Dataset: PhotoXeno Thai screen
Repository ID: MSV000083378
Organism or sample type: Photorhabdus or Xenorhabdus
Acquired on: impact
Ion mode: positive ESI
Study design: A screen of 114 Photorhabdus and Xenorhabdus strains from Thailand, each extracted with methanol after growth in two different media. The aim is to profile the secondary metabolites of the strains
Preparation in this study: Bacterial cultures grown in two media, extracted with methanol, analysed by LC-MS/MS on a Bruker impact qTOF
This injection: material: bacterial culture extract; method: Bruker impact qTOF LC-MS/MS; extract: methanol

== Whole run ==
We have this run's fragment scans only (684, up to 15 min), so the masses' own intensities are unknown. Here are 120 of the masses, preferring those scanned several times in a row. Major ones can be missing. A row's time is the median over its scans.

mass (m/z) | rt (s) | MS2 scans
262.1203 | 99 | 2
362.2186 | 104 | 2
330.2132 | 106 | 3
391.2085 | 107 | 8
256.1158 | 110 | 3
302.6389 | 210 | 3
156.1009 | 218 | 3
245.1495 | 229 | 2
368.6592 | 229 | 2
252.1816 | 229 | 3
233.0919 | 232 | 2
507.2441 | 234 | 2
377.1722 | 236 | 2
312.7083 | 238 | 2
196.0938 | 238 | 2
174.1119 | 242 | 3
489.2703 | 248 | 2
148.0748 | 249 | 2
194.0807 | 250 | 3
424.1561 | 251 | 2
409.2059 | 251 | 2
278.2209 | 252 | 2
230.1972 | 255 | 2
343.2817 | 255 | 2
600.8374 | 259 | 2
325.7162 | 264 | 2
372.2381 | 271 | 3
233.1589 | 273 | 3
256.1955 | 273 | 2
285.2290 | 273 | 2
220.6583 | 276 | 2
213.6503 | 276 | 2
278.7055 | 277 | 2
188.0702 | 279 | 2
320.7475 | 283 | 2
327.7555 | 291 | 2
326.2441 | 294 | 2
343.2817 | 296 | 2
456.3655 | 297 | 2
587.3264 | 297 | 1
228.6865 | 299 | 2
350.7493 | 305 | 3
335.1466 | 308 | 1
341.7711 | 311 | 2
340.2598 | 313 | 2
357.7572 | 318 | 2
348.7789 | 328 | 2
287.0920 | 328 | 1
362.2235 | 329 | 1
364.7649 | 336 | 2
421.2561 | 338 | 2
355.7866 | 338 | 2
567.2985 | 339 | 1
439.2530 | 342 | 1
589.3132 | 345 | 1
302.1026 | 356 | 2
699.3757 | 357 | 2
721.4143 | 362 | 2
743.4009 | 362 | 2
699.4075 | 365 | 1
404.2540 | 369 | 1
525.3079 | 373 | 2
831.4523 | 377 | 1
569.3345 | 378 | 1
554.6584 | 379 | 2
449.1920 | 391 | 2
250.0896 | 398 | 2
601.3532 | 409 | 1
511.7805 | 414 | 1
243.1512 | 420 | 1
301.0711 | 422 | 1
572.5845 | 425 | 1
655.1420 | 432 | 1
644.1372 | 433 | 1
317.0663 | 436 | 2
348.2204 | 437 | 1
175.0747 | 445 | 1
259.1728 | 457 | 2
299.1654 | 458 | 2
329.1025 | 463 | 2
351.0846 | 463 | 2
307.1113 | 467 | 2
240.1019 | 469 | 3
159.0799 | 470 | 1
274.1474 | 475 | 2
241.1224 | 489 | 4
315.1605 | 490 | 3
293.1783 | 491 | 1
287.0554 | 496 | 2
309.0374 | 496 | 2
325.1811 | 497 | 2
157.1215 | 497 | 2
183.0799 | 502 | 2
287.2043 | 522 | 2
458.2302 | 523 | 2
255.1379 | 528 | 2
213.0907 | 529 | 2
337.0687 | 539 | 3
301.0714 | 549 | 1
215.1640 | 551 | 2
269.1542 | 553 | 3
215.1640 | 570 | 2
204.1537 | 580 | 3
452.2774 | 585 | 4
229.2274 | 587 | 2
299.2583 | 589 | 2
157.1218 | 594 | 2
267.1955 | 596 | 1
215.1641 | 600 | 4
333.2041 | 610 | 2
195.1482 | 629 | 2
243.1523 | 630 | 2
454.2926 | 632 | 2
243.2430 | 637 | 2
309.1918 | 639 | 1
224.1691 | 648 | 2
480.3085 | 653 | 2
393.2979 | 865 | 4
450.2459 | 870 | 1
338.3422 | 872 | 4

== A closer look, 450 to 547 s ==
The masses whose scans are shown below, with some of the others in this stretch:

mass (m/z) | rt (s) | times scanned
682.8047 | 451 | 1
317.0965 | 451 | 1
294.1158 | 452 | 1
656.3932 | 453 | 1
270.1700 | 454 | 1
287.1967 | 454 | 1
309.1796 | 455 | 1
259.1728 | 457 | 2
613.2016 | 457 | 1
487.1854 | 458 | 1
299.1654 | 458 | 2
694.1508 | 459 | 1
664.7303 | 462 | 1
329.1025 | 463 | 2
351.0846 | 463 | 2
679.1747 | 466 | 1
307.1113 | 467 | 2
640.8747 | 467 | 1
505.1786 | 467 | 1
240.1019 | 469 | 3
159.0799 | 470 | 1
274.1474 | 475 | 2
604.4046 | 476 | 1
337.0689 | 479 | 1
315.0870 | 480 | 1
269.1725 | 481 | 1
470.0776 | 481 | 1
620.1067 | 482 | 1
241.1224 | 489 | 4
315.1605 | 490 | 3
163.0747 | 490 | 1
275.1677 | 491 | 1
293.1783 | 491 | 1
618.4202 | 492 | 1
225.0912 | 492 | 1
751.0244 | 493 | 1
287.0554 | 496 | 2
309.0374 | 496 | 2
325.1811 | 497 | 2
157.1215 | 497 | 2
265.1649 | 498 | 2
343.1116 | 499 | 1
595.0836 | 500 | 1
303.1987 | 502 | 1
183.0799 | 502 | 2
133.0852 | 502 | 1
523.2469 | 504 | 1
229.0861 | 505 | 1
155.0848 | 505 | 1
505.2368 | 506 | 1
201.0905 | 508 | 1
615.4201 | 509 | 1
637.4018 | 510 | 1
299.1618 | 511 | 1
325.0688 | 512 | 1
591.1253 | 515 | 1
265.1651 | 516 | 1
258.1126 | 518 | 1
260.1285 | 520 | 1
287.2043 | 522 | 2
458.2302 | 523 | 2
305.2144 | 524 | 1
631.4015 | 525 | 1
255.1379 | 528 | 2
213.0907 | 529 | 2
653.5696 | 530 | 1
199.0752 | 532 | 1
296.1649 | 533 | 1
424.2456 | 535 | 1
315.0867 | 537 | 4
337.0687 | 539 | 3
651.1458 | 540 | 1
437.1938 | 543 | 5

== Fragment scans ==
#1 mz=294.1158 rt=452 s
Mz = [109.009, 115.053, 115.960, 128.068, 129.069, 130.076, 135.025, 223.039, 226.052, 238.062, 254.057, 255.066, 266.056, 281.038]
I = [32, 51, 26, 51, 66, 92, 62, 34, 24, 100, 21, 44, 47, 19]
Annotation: Precursor loses C5H8 to 226.052. Candidate ion formulas, none certain: C15H20NO3S+ 0.08. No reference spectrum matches.

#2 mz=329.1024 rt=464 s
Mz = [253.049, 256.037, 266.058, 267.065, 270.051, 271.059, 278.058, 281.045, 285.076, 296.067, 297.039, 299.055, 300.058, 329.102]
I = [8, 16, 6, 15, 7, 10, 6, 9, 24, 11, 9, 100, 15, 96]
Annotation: Ion C18H17O6+, likely [M+H]+ of C18H16O6; structure open.
Fragment ions: m/z 329.102 precursor | m/z 299.055 C16H11O6+ | m/z 285.076 C16H13O5+ | m/z 281.045 C16H9O5+ | m/z 271.059 C15H11O5+ | m/z 267.065 C16H11O4+ | m/z 253.049 C15H9O4+
Ranked candidates for C18H16O6 [M+H]+: 3,5,6,8-tetramethoxyphenanthrene-1,4-dione, COC1=CC(=O)c2ccc3c(OC)cc(OC)c(OC)c3c2C1=O 0.04 | 2,6,7,8-tetramethoxyphenanthrene-1,4-dione, COC1=CC(=O)c2c(ccc3c(OC)c(OC)c(OC)cc23)C1=O 0.04 | 4'-Hydroxy-5,6,7-trimethoxyflavone, COc1cc2oc(-c3ccc(O)cc3)cc(=O)c2c(OC)c1OC 0.03 | something else 0.89

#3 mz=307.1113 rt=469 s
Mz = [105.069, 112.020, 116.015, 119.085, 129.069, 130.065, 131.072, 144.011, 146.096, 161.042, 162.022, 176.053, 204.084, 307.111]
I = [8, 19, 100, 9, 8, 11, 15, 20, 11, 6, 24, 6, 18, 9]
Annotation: Candidate ion formulas, none certain: C15H19N2O3S+ 0.29. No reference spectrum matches.

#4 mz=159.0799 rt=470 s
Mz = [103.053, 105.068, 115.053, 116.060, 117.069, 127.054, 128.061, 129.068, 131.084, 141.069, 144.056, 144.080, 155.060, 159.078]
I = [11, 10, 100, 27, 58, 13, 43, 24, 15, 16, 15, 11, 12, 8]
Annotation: Composition C11H11O+; not identified further.
Fragment ions: m/z 159.078 precursor | m/z 141.069 C11H9+ | m/z 131.084 C10H11+ | m/z 129.068 C10H9+ | m/z 127.054 C10H7+ | m/z 117.069 C9H9+ | m/z 115.053 C9H7+ | m/z 105.068 C8H9+ | m/z 103.053 C8H7+

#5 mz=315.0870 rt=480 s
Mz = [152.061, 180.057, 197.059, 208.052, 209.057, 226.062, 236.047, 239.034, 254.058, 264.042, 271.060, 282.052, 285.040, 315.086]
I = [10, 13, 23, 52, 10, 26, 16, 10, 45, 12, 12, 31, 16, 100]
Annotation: Candidate ion formulas, none certain: C17H16ClN2O2+ 0.45; C17H15O6+ 0.17; C14H19O6S+ 0.16. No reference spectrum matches.

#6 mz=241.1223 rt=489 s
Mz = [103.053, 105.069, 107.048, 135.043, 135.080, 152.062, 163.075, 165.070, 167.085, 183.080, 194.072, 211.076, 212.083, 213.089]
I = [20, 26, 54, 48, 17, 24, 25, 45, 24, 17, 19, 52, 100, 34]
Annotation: Ion formula probably C16H17O2+. May be an in-source fragment.
Fragment ions: m/z 211.076 C14H11O2+ | m/z 183.080 C13H11O+ | m/z 167.085 C13H11+ | m/z 165.070 C13H9+ | m/z 163.075 C10H11O2+ | m/z 135.080 C9H11O+ | m/z 135.043 C8H7O2+ | m/z 107.048 C7H7O+ | m/z 105.069 C8H9+ | m/z 103.053 C8H7+

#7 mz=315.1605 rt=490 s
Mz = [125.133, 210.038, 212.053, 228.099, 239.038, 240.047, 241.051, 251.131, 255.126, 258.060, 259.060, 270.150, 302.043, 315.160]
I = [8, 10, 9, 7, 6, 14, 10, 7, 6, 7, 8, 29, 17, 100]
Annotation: Small ions: 125.133 C9H17+. No confident formula. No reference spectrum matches.

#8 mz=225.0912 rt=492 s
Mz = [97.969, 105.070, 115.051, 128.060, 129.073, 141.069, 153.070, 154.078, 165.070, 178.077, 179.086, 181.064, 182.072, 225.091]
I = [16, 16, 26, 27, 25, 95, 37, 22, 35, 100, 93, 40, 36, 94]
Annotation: Ion formula probably C15H13O2+.
Fragment ions: m/z 225.091 precursor | m/z 181.064 C13H9O+ | m/z 179.086 C14H11+ | m/z 165.070 C13H9+ | m/z 153.070 C12H9+ | m/z 141.069 C11H9+ | m/z 105.070 C8H9+

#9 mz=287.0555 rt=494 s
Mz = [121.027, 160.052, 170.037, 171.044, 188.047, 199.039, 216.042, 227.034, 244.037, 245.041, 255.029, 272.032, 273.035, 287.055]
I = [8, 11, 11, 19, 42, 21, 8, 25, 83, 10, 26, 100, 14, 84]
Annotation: Precursor loses CH4O to 255.029, C2H4O2 to 227.034. Candidate ion formulas, none certain: C15H12ClN2O2+ 0.44; C15H11O6+ 0.34; C12H15O6S+ 0.21. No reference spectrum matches.

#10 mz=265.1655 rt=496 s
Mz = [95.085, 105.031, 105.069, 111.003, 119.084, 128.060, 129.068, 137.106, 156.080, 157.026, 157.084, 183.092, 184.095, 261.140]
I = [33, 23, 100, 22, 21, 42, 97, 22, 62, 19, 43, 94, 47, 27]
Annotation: Candidate ion formulas, none certain: C18H21N2+ 0.13. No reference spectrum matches.

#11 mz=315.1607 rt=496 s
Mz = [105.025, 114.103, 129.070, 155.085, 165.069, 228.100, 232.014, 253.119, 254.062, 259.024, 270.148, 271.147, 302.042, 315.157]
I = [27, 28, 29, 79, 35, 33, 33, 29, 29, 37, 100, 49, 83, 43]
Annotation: Ion formula probably C19H23O4+. This scan alone may not settle the call. Much of the strong signal is not assigned to this ion.

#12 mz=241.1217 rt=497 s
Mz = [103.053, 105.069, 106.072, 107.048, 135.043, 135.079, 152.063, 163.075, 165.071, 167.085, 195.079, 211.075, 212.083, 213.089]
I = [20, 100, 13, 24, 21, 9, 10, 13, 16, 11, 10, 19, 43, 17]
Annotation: Precursor loses C2H4 to 213.089, C2H6O to 195.079, C6H6 to 163.075. Candidate ion formulas, none certain: C16H17O2+ 0.89. If C16H17O2+: fragments: 213.089 C14H13O2+, 211.075 C14H11O2+, 195.079 C14H11O+, 167.085 C13H11+, 165.071 C13H9+, 163.075 C10H11O2+, 135.079 C9H11O+, 135.043 C8H7O2+, 107.048 C7H7O+, 105.069 C8H9+, 103.053 C8H7+. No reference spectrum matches. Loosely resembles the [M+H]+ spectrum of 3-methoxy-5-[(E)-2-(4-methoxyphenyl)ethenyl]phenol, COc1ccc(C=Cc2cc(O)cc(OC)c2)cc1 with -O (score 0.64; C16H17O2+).

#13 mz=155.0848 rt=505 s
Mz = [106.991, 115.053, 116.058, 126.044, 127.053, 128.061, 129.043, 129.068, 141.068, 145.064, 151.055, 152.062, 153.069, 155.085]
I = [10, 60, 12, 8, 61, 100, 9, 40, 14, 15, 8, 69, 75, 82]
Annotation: Composition C12H11+; not identified further.
Fragment ions: m/z 155.085 precursor | m/z 141.068 C11H9+ | m/z 129.068 C10H9+ | m/z 127.053 C10H7+ | m/z 115.053 C9H7+

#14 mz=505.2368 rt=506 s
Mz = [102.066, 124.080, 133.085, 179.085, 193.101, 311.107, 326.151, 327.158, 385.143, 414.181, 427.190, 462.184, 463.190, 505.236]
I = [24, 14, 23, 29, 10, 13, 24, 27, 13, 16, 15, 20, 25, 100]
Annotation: Precursor loses C3H6 to 463.190, C6H6 to 427.190. Candidate ion formulas, none certain: C34H33O4+ 0.17; C22H37N2O11+ 0.08. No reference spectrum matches.

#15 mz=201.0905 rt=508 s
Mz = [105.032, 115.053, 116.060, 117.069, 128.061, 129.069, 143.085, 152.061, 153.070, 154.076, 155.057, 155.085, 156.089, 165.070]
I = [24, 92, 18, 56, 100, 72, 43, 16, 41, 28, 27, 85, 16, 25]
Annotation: Composition C13H13O2+; not identified further.
Fragment ions: m/z 165.070 C13H9+ | m/z 155.085 C12H11+ | m/z 153.070 C12H9+ | m/z 143.085 C11H11+ | m/z 129.069 C10H9+ | m/z 117.069 C9H9+ | m/z 115.053 C9H7+ | m/z 105.032 C7H5O+

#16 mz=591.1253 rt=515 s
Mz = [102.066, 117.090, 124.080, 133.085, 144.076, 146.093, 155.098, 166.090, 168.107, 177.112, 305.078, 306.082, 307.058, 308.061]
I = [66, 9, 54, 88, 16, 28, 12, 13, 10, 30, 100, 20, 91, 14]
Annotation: Composition C32H24NaO10+; not identified further.

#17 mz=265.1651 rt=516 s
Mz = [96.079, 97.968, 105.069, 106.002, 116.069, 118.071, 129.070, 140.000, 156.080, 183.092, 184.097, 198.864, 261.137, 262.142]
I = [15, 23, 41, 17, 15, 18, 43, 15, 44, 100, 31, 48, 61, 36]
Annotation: Small ions: 129.070 C10H9+, 116.069 C5H10NO2+. No confident formula. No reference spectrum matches.

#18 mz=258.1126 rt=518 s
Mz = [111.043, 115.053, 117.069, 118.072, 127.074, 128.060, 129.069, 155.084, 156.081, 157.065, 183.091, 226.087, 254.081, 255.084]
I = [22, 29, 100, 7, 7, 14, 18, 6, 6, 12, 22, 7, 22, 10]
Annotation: Precursor loses C5H7NO3 to 129.069. Candidate ion formulas, none certain: C15H16NO3+ 0.42. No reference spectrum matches.

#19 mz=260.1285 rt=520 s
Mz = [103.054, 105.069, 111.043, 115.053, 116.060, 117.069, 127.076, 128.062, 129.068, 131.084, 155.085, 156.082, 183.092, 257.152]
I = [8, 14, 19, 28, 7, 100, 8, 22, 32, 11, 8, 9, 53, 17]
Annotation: Ion formula probably C15H18NO3+.
Fragment ions: m/z 156.082 C11H10N+ | m/z 155.085 C12H11+ | m/z 131.084 C10H11+ | m/z 129.068 C10H9+ | m/z 127.076 C7H11O2+ | m/z 117.069 C9H9+ | m/z 115.053 C9H7+ | m/z 111.043 C6H7O2+ | m/z 105.069 C8H9+ | m/z 103.054 C8H7+

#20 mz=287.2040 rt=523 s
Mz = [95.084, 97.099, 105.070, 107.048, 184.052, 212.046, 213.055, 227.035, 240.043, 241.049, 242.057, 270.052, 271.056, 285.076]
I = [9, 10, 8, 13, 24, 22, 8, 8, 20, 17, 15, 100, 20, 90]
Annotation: Small ions: 97.099 C7H13+. No confident formula. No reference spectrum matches.

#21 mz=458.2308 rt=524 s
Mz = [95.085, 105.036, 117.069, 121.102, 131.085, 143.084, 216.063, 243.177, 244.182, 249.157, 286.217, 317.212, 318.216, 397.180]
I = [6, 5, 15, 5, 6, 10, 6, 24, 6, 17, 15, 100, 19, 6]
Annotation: Ion C22H37NO7P+, likely [M+H]+ of C22H36NO7P; structure open.
Fragment ions: m/z 397.180 C20H30O6P+ | m/z 317.212 C20H29O3+ | m/z 286.217 C19H28NO+ | m/z 249.157 C12H26O3P+ | m/z 143.084 C11H11+ | m/z 131.085 C10H11+ | m/z 121.102 C9H13+ | m/z 117.069 C9H9+ | m/z 95.085 C7H11+
Ranked candidates for C22H36NO7P [M+H]+: NCCOP(=O)(O)OCC(O)COC(=O)CCCCCCCC=CCc1ccccc1 (in silico) 0.14 | something else 0.86

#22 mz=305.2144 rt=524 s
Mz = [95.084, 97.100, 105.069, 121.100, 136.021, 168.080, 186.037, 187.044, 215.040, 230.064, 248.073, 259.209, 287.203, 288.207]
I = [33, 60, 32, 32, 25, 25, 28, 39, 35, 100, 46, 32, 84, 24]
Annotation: Precursor loses H2O to 287.203, CH2O2 to 259.209. Small ions: 97.100 C7H13+. No confident formula. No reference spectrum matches.

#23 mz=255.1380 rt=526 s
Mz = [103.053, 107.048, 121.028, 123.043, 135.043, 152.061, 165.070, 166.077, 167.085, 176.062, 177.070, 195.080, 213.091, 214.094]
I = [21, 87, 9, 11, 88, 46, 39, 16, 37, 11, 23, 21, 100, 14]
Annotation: Likely calcium adduct ion: CaC14H24Na+.

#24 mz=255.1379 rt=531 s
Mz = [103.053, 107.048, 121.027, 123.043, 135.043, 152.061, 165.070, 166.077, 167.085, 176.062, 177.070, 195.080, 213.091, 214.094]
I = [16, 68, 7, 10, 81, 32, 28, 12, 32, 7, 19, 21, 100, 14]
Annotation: Likely calcium adduct ion: CaC14H24Na+.

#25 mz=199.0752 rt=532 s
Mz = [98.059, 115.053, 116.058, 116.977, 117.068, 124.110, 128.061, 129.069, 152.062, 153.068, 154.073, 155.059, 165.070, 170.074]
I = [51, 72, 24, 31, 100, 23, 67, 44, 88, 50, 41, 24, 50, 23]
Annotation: Ion formula probably C13H11O2+. This scan alone may not settle the call.

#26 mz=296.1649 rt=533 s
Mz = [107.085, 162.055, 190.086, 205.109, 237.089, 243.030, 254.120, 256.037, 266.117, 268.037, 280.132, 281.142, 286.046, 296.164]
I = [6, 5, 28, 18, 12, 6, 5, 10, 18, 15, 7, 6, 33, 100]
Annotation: Likely calcium adduct ion: CaC15H28O3+. This scan alone may not settle the call.

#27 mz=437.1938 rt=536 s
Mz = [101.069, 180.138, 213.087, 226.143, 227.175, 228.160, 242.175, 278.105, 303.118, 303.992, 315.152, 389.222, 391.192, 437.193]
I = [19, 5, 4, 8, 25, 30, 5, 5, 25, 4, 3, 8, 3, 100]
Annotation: Precursor loses CH2O2 to 391.192. Small ions: 101.069 C4H9N2O+. Candidate ion formulas, none certain: C18H33N2O8S+ 0.12. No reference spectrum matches.

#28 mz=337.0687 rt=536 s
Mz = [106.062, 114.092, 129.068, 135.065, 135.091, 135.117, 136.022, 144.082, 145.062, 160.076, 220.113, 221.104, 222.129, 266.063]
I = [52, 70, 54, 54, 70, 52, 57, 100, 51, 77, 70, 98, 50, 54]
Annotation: Ion formula probably C17H14NaO6+. Another ion of the same compound would help confirm this. Much of the strong signal is not assigned to this ion.

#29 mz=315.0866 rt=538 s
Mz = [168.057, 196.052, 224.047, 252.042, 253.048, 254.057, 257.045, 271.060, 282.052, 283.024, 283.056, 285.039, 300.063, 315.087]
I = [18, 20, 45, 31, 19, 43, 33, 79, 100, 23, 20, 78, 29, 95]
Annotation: Ion C17H15O6+, likely [M+H]+ of C17H14O6; structure open.
Fragment ions: m/z 315.087 precursor | m/z 285.039 C15H9O6+ | m/z 271.060 C15H11O5+ | m/z 257.045 C14H9O5+ | m/z 253.048 C15H9O4+

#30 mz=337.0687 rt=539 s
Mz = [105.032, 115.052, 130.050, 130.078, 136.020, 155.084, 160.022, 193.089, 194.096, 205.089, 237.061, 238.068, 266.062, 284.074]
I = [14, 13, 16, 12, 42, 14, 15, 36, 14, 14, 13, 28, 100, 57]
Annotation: Appears at about the same time as scan 29, and together they fit one molecule, C17H14O6, as [M+H]+ there and [M+Na]+ here. So this ion is probably C17H14NaO6+.

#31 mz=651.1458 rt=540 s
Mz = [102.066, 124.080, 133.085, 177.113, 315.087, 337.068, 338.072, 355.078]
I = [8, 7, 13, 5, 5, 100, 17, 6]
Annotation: Elutes with scan 29, and together they fit one molecule, C17H14O6, as [M+H]+ there and [2M+Na]+ here. So this ion is probably C34H28NaO12+.
Fragment ions: m/z 133.085 C6H13O3+

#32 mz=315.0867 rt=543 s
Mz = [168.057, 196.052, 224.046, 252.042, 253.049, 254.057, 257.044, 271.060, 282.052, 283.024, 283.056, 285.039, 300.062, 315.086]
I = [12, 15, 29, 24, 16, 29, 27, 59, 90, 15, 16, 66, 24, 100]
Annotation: Ion C17H15O6+, likely [M+H]+ of C17H14O6; structure open.
Fragment ions: m/z 315.086 precursor | m/z 285.039 C15H9O6+ | m/z 271.060 C15H11O5+ | m/z 257.044 C14H9O5+ | m/z 253.049 C15H9O4+

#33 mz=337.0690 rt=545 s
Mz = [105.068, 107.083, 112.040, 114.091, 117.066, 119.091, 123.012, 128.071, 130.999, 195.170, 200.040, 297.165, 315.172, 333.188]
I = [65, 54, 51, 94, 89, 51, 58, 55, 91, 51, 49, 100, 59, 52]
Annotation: Appears at about the same time as scan 29, and together they fit one molecule, C17H14O6, as [M+H]+ there and [M+Na]+ here. The ion is then C17H14NaO6+.

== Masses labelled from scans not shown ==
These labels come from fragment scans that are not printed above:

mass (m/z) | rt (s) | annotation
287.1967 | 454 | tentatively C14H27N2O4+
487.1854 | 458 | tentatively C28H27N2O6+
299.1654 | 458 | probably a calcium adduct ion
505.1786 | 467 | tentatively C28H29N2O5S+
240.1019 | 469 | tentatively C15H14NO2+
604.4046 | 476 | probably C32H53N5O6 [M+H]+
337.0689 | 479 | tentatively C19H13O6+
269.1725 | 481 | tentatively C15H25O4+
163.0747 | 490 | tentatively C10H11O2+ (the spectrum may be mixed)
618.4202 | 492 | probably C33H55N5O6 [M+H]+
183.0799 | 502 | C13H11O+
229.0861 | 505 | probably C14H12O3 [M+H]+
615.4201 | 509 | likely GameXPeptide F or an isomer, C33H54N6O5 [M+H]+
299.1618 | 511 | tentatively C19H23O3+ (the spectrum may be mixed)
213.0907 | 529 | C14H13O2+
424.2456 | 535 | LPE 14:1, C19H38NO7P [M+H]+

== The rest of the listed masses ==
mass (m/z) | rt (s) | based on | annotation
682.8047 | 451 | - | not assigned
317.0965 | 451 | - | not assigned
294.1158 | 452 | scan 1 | not assigned
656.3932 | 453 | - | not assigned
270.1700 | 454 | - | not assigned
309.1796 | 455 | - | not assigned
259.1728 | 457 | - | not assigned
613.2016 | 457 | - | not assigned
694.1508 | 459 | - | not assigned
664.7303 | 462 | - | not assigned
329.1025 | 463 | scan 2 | probably C18H16O6 [M+H]+
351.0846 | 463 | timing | probably [M+Na]+ of the molecule that gives 329.1025 (C18H16O6)
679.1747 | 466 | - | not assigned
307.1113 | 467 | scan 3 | not assigned
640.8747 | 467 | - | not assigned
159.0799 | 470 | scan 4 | C11H11O+
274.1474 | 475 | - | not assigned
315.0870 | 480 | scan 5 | not assigned
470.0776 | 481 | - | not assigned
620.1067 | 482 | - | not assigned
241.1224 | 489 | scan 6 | tentatively C16H17O2+
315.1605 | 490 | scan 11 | tentatively C19H23O4+ (the spectrum may be mixed)
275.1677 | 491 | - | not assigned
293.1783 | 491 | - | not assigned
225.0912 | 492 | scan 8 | tentatively C15H13O2+
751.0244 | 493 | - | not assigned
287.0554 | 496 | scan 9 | not assigned
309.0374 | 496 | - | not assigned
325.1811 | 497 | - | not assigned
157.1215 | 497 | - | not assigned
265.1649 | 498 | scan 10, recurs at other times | not assigned (perhaps background, or a peak's tail)
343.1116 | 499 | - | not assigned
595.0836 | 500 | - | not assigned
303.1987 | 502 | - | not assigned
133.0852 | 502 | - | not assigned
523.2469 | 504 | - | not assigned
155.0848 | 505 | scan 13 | C12H11+
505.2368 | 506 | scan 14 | not assigned
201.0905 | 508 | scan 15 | C13H13O2+
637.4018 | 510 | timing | probably [M+Na]+ of the molecule that gives 615.4201 (likely GameXPeptide F or an isomer)
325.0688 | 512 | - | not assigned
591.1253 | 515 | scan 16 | C32H24NaO10+
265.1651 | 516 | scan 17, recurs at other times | not assigned (perhaps background, or a peak's tail)
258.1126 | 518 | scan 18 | not assigned
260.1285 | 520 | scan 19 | tentatively C15H18NO3+
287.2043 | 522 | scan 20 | not assigned
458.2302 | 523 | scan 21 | probably C22H36NO7P [M+H]+
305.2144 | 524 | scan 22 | not assigned
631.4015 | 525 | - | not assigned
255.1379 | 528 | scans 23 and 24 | probably a calcium adduct ion
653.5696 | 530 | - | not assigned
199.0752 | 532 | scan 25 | tentatively C13H11O2+
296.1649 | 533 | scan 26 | probably a calcium adduct ion
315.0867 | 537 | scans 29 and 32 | probably C17H14O6 [M+H]+
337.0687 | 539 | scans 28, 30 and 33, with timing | probably [M+Na]+ of the molecule that gives 315.0867 (C17H14O6)
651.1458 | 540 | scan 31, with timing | probably [2M+Na]+ of the molecule that gives 315.0867 (C17H14O6)
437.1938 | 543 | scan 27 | not assigned

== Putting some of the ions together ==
- At 463 s, 2 masses probably come from one molecule, C18H16O6: 329.1025 [M+H]+ and 351.0846 [M+Na]+.
- At 509 s, 2 masses probably come from one molecule, likely GameXPeptide F or an isomer (C33H54N6O5): 615.4201 [M+H]+ and 637.4018 [M+Na]+.
- At 537 s, 3 masses probably come from one molecule, C17H14O6: 315.0867 [M+H]+, 337.0687 [M+Na]+ and 651.1458 [2M+Na]+.